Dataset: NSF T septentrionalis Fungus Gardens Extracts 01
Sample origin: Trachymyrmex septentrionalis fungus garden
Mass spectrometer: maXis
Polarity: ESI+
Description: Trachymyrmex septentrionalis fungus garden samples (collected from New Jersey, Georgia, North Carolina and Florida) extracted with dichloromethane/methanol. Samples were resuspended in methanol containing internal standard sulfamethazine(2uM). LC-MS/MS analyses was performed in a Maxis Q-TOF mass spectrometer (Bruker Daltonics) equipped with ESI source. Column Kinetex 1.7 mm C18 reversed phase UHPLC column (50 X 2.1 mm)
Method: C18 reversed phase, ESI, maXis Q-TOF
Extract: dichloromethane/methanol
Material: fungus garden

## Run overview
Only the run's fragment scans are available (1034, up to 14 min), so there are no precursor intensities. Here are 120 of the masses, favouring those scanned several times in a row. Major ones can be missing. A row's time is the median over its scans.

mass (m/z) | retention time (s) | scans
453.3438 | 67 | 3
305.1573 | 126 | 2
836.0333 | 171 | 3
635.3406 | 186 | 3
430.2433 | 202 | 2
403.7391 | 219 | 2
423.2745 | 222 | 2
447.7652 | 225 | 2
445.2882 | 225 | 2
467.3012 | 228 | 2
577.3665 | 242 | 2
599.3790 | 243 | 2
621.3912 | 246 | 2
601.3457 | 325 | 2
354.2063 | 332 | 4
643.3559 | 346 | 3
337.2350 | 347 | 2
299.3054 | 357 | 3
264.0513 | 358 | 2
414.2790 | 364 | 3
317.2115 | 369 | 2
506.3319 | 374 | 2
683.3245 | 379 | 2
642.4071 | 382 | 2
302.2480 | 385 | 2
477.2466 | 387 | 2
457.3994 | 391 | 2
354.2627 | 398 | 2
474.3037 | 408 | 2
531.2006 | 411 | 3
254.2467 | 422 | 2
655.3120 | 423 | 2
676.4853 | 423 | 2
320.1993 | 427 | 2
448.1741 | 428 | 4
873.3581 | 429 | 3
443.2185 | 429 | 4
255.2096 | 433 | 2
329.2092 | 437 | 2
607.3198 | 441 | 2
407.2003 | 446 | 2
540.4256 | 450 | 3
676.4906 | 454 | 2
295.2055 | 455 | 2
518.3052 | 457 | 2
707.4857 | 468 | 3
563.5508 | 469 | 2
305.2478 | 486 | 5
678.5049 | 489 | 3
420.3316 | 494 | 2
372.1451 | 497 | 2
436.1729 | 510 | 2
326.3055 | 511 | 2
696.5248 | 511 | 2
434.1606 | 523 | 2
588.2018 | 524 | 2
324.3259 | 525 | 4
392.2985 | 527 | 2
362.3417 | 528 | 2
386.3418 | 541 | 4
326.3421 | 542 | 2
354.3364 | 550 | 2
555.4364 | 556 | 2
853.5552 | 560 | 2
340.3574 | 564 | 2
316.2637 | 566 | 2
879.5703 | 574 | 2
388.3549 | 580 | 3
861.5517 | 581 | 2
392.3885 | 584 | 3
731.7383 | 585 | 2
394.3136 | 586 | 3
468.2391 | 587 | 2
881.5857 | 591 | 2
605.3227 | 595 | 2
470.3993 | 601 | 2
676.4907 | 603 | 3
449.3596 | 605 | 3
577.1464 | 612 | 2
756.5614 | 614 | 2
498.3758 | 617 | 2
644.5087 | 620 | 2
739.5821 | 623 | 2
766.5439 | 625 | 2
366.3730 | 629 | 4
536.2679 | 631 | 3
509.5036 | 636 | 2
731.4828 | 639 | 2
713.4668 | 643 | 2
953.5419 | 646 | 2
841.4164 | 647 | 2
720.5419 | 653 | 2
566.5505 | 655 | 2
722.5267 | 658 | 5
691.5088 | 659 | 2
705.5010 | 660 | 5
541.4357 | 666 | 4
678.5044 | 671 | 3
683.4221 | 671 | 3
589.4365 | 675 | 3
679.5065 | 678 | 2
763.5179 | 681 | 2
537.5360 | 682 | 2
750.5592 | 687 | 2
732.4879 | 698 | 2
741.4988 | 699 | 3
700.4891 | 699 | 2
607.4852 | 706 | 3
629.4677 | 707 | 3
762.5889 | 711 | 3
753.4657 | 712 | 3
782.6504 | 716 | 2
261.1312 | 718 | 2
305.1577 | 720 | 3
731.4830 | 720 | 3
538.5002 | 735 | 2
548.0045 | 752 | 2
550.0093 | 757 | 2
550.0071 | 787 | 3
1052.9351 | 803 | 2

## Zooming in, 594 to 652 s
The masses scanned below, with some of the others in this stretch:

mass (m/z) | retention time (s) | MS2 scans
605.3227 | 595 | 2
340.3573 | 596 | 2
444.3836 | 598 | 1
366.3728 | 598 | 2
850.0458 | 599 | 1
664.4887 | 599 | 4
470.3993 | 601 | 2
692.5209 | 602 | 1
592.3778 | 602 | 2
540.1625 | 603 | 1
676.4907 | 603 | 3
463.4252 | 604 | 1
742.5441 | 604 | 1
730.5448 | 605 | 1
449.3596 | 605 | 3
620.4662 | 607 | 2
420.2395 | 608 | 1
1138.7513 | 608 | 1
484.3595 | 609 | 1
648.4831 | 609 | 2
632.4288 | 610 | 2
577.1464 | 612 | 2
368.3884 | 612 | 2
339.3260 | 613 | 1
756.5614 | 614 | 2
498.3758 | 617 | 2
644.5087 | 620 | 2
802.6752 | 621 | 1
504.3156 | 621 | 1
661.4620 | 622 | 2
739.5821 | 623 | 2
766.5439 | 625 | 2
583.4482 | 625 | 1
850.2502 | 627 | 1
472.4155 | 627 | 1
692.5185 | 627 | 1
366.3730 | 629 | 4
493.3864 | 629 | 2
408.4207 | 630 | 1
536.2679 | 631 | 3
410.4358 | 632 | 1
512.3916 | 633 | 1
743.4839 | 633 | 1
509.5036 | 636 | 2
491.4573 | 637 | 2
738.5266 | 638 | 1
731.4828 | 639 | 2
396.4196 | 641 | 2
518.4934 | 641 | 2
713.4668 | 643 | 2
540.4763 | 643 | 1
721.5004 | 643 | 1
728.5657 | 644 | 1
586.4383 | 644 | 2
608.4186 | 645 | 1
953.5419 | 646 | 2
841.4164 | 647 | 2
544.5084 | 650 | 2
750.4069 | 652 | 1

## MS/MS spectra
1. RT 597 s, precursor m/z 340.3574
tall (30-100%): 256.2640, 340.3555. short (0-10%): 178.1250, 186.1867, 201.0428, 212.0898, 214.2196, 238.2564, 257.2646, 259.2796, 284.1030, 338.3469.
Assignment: Likely formula C22H45NO ([M+H]+, ion C22H46NO+). A better scan would help confirm this.
Fragment ions:
- 340.3555 C22H46NO+ precursor
- 256.2640 C16H34NO+
Ranked candidates for C22H45NO [M+H]+:
- 43% N-hexylhexadecanamide, CCCCCCCCCCCCCCCC(=O)NCCCCCC
- 57% none of these

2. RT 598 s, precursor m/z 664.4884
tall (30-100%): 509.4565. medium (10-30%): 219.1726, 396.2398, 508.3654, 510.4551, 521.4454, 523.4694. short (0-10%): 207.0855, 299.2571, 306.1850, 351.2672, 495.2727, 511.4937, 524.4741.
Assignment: Tentative composition C35H71NO8P+. Class: Glycerophospholipids.
Fragment ions:
- 523.4694 C33H63O4+
- 509.4565 C32H61O4+
- 306.1850 C21H24NO+
- 299.2571 C18H35O3+

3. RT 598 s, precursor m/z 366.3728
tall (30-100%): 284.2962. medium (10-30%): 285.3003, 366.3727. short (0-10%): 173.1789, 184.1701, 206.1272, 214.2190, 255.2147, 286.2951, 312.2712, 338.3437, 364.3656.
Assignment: Ion formula C24H48NO+; adduct and structure open. A better scan would help confirm this.

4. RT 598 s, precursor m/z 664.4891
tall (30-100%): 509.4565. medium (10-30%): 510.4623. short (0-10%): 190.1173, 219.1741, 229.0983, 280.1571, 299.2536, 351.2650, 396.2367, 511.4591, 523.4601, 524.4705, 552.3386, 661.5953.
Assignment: Tentative composition C35H71NO8P+. Class: Glycerophospholipids.
Fragment ions:
- 509.4565 C32H61O4+
- 351.2650 C18H40O4P+
- 229.0983 C11H18O3P+
- 219.1741 C15H23O+

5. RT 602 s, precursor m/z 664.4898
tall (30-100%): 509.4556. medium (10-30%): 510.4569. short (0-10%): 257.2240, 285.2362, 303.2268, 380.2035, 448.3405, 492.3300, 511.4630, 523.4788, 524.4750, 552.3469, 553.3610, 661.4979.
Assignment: Tentative composition C35H71NO8P+. Class: Glycerophospholipids.
Fragment ions:
- 509.4556 C32H61O4+

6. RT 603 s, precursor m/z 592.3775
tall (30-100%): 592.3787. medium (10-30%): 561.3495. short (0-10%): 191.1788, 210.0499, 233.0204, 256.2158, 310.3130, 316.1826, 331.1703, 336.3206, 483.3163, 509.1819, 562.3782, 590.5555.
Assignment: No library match. No confident formula.

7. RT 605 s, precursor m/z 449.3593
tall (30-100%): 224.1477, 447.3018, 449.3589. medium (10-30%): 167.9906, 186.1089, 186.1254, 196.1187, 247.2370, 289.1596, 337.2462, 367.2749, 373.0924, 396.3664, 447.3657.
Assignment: Tentative composition C26H50NaO4+. Another ion of the same compound would help confirm this. Some main peaks are unassigned, so the spectrum may be mixed.

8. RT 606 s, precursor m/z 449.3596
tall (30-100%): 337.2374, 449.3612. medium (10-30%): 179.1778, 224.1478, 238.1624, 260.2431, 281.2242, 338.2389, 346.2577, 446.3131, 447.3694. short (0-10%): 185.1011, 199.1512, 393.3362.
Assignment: Ion formula C26H50NaO4+; adduct and structure open. Another ion of the same compound would help confirm this.

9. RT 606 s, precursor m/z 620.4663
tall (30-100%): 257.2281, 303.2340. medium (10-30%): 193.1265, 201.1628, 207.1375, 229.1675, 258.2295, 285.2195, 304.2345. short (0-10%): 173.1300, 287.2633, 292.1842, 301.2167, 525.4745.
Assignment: Tentative composition C40H62NO4+. A better scan would help confirm this.

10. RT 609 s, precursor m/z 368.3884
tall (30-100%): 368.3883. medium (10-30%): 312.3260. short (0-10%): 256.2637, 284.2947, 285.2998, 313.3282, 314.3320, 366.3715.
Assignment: Likely formula C24H49NO ([M+H]+, ion C24H50NO+). Class: Fatty Acyls.
Fragment ions:
- 368.3883 C24H50NO+ precursor
- 312.3260 C20H42NO+
- 284.2947 C18H38NO+
- 256.2637 C16H34NO+

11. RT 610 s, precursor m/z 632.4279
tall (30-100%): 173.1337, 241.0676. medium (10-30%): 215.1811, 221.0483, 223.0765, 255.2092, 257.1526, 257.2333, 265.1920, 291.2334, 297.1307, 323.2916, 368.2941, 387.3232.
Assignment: Tentative composition C40H58NO5+. A better scan would help confirm this.

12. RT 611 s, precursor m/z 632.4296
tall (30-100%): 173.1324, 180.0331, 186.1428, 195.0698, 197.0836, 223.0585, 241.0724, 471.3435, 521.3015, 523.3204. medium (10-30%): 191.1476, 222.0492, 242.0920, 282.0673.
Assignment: Tentative composition C40H58NO5+. A better scan would help confirm this.

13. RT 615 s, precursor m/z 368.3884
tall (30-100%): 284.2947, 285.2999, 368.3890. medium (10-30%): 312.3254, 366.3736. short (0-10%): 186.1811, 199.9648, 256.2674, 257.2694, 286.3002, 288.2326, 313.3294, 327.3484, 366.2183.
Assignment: Likely formula C24H49NO ([M+H]+, ion C24H50NO+). Class: Fatty Acyls. A better scan would help confirm this.
Fragment ions:
- 368.3890 C24H50NO+ precursor
- 312.3254 C20H42NO+
- 284.2947 C18H38NO+

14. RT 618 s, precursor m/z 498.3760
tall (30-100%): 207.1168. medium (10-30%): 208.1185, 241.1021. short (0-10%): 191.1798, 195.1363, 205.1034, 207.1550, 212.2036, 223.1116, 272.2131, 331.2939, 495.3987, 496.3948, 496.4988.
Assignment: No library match. Tentative formulas, best first: C28H52NO6+ 0.13.

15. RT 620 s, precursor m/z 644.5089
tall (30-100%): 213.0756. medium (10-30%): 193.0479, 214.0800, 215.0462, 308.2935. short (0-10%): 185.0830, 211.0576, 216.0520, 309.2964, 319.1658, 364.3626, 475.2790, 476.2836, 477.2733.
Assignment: Tentatively the lipid HexCer 30:1;O2 (C36H69NO8, [M+H]+). A better scan would help confirm this.
Fragment ions:
- 308.2935 C20H38NO+
- 213.0756 C10H13O5+

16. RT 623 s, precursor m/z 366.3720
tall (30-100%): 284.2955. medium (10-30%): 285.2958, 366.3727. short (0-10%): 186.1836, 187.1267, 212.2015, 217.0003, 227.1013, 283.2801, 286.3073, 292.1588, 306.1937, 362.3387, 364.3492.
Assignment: Likely formula C24H47NO ([M+H]+, ion C24H48NO+). A better scan would help confirm this.
Fragment ions:
- 366.3727 C24H48NO+ precursor
- 284.2955 C18H38NO+
Ranked candidates for C24H47NO [M+H]+:
- 23% N-cyclohexyloctadecanamide, CCCCCCCCCCCCCCCCCC(=O)NC1CCCCC1
- 77% none of these

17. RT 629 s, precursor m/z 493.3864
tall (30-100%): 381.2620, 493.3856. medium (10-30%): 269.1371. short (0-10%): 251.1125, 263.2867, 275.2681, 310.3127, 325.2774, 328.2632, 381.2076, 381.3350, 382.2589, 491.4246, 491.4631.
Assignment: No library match. Tentative formulas, best first: C30H53O5+ 0.16.

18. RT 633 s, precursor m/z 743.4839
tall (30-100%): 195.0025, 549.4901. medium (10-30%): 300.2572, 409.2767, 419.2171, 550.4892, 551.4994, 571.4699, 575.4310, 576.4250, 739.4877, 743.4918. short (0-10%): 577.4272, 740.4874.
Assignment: Tentative composition C38H73NaO10P+.
Fragment ions:
- 575.4310 C35H59O6+
- 551.4994 C33H68NaO4+
- 195.0025 C3H9NaO6P+

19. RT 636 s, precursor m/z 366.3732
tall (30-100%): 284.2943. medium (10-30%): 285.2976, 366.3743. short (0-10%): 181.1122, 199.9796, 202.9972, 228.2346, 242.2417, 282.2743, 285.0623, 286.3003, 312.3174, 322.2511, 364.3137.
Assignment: Ion formula C24H48NO+; adduct and structure open. A better scan would help confirm this.
Fragment ions:
- 366.3743 C24H48NO+ precursor
- 284.2943 C18H38NO+

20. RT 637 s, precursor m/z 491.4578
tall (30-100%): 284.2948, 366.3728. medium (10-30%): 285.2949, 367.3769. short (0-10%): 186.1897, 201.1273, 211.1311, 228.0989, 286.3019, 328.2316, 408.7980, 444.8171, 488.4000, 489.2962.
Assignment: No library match. Tentative formulas, best first: C31H59N2O2+ 0.22.

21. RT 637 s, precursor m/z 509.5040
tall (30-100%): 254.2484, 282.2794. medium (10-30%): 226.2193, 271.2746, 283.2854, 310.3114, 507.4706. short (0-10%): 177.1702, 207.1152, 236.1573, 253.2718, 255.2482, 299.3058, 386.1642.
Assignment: Tentatively N-[2-(tetradecanoylamino)ethyl]hexadecanamide, CCCCCCCCCCCCCCCC(=O)NCCNC(=O)CCCCCCCCCCCCC or a related isomer (C32H64N2O2, [M+H]+). A better scan would help confirm this.
Fragment ions:
- 310.3114 C20H40NO+
- 299.3058 C18H39N2O+
- 282.2794 C18H36NO+
- 271.2746 C16H35N2O+
- 254.2484 C16H32NO+

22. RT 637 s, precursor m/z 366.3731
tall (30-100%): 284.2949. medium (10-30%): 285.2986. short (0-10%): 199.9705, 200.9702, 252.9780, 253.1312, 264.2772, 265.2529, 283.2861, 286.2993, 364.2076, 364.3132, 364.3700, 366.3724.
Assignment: Ion formula C24H48NO+; adduct and structure open. A better scan would help confirm this.
Fragment ions:
- 284.2949 C18H38NO+

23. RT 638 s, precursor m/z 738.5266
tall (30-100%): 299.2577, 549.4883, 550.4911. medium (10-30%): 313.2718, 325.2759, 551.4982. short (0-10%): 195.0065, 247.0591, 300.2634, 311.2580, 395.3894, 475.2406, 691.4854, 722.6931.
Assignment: phosphatidylglycerol (or its isomer BMP); PG 32:1; C38H73O10P; [M+NH4]+. Only the total of carbons and double bonds is known.
Fragment ions:
- 549.4883 C35H65O4+
- 395.3894 C26H51O2+
- 325.2759 C23H35N+•
- 311.2580 C19H35O3+
- 299.2577 C18H35O3+
- 247.0591 C13H11O5+

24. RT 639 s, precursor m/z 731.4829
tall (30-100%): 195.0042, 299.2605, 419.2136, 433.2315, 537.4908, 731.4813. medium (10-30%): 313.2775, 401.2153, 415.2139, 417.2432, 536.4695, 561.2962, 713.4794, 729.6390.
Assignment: Tentative composition C37H73NaO10P+. A better scan would help confirm this.

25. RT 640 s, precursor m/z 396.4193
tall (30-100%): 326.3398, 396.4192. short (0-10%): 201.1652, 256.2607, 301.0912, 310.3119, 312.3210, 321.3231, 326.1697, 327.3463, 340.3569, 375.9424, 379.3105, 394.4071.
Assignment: Tentative composition C26H54NO+. A better scan would help confirm this.

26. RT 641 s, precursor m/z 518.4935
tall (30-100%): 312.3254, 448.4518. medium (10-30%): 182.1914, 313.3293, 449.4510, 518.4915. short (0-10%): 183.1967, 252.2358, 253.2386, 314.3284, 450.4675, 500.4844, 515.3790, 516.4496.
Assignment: Tentative composition C34H64NO2+. A better scan would help confirm this.
Fragment ions:
- 518.4915 C34H64NO2+ precursor
- 448.4518 C30H58NO+
- 312.3254 C20H42NO+

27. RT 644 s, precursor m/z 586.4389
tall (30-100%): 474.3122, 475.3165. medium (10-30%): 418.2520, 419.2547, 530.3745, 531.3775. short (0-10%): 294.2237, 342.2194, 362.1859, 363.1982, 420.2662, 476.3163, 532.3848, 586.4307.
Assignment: Likely formula C36H60NO3P ([M+H]+, ion C36H61NO3P+). Class: Benzene and substituted derivatives.
Fragment ions:
- 530.3745 C32H53NO3P+
- 474.3122 C28H45NO3P+
- 418.2520 C24H37NO3P+
- 362.1859 C20H29NO3P+
Ranked candidates for C36H60NO3P [M+H]+:
- 11% CCCCN(CCCC)P(=O)(Oc1ccc(C(C)(C)C)cc1C(C)(C)C)Oc1ccc(C(C)(C)C)cc1C(C)(C)C (in silico)
- 3% CC(C)(C)c1cc(C(C)(C)C)c(OP(N)(=O)Oc2c(C(C)(C)C)cc(C(C)(C)C)cc2C(C)(C)C)c(C(C)(C)C)c1 (in silico)
- 86% none of these

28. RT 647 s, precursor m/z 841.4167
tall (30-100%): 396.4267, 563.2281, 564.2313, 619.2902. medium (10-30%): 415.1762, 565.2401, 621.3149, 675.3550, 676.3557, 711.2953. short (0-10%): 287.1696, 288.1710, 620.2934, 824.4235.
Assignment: Tentatively CC(C)(C)c1cc(CCC(=O)OCC(COC(=O)CCc2ccc(O)cc2)(COC(=O)CCc2ccc(O)cc2)COC(=O)CCc2ccc(O)cc2)cc(C(C)(C)C)c1O (C49H60O12, [M+H]+). A better scan would help confirm this.
Fragment ions:
- 676.3557 C47H48O4+•
- 675.3550 C40H51O9+
- 619.2902 C36H43O9+
- 565.2401 C32H37O9+
- 563.2281 C32H35O9+
- 415.1762 C23H27O7+
Ranked candidates for C49H60O12 [M+H]+:
- 59% CC(C)(C)c1cc(CCC(=O)OCC(COC(=O)CCc2ccc(O)cc2)(COC(=O)CCc2ccc(O)cc2)COC(=O)CCc2ccc(O)cc2)cc(C(C)(C)C)c1O
- 41% none of these

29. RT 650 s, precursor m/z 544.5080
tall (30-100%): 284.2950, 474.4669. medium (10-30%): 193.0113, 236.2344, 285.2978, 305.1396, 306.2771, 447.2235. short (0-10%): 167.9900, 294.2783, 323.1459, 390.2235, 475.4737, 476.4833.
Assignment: Tentative composition C36H66NO2+.
Fragment ions:
- 476.4833 C32H62NO+
- 474.4669 C32H60NO+
- 294.2783 C19H36NO+
- 284.2950 C18H38NO+

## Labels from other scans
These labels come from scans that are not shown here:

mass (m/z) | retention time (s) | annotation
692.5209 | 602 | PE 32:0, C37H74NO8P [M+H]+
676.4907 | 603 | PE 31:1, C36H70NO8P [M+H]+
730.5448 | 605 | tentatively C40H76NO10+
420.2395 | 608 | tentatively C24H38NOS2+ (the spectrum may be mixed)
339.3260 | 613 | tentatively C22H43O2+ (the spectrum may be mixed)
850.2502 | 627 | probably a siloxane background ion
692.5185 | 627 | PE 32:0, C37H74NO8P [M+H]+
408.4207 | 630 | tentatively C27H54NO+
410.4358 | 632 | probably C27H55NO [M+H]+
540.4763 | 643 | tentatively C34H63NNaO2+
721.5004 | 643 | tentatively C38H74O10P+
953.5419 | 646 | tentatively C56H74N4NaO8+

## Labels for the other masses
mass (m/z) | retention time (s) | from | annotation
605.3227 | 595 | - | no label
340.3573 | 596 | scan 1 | probably C22H45NO [M+H]+
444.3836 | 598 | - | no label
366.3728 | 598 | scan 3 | probably C24H48NO+
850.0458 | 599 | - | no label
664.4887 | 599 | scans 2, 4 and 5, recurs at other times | tentatively C35H71NO8P+ (perhaps background, or a peak's tail)
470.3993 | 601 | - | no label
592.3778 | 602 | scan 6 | no label
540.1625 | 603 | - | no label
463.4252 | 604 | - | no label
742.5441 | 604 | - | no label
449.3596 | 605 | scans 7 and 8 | tentatively C26H50NaO4+ (the spectrum may be mixed)
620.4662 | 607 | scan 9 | tentatively C40H62NO4+
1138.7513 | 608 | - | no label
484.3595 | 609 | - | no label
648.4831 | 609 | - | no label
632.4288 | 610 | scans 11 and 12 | tentatively C40H58NO5+
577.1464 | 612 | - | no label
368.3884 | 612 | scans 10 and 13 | probably C24H49NO [M+H]+
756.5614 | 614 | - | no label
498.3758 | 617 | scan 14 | no label
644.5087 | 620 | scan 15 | tentatively HexCer 30:1;O2, C36H69NO8 [M+H]+
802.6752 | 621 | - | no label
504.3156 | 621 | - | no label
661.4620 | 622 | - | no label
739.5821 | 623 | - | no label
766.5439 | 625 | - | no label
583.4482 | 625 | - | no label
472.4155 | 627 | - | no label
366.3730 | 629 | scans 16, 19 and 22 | probably C24H47NO [M+H]+
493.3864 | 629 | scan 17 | no label
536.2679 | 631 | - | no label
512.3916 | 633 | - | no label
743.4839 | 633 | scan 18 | tentatively C38H73NaO10P+
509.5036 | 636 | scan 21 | tentatively N-[2-(tetradecanoylamino)ethyl]hexadecanamide or an isomer, C32H64N2O2 [M+H]+, usually a lab contaminant
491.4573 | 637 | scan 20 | no label
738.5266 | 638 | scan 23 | PG 32:1 or its isomer BMP, C38H73O10P [M+NH4]+
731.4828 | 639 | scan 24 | tentatively C37H73NaO10P+
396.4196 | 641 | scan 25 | tentatively C26H54NO+
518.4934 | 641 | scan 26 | tentatively C34H64NO2+
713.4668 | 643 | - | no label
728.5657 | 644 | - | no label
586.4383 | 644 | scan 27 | probably C36H60NO3P [M+H]+
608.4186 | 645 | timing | probably [M+Na]+ of the molecule that gives 586.4383 (C36H60NO3P)
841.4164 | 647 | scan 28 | tentatively CC(C)(C)c1cc(CCC(=O)OCC(COC(=O)CCc2ccc(O)cc2)(COC(=O)CCc2ccc(O)cc2)COC(=O)CCc2ccc(O)cc2)cc(C(C)(C)C)c1O, C49H60O12 [M+H]+, usually a lab contaminant
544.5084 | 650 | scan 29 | tentatively C36H66NO2+
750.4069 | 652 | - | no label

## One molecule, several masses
- At 644 s, 2 masses probably come from one molecule, C36H60NO3P: 586.4383 [M+H]+ and 608.4186 [M+Na]+.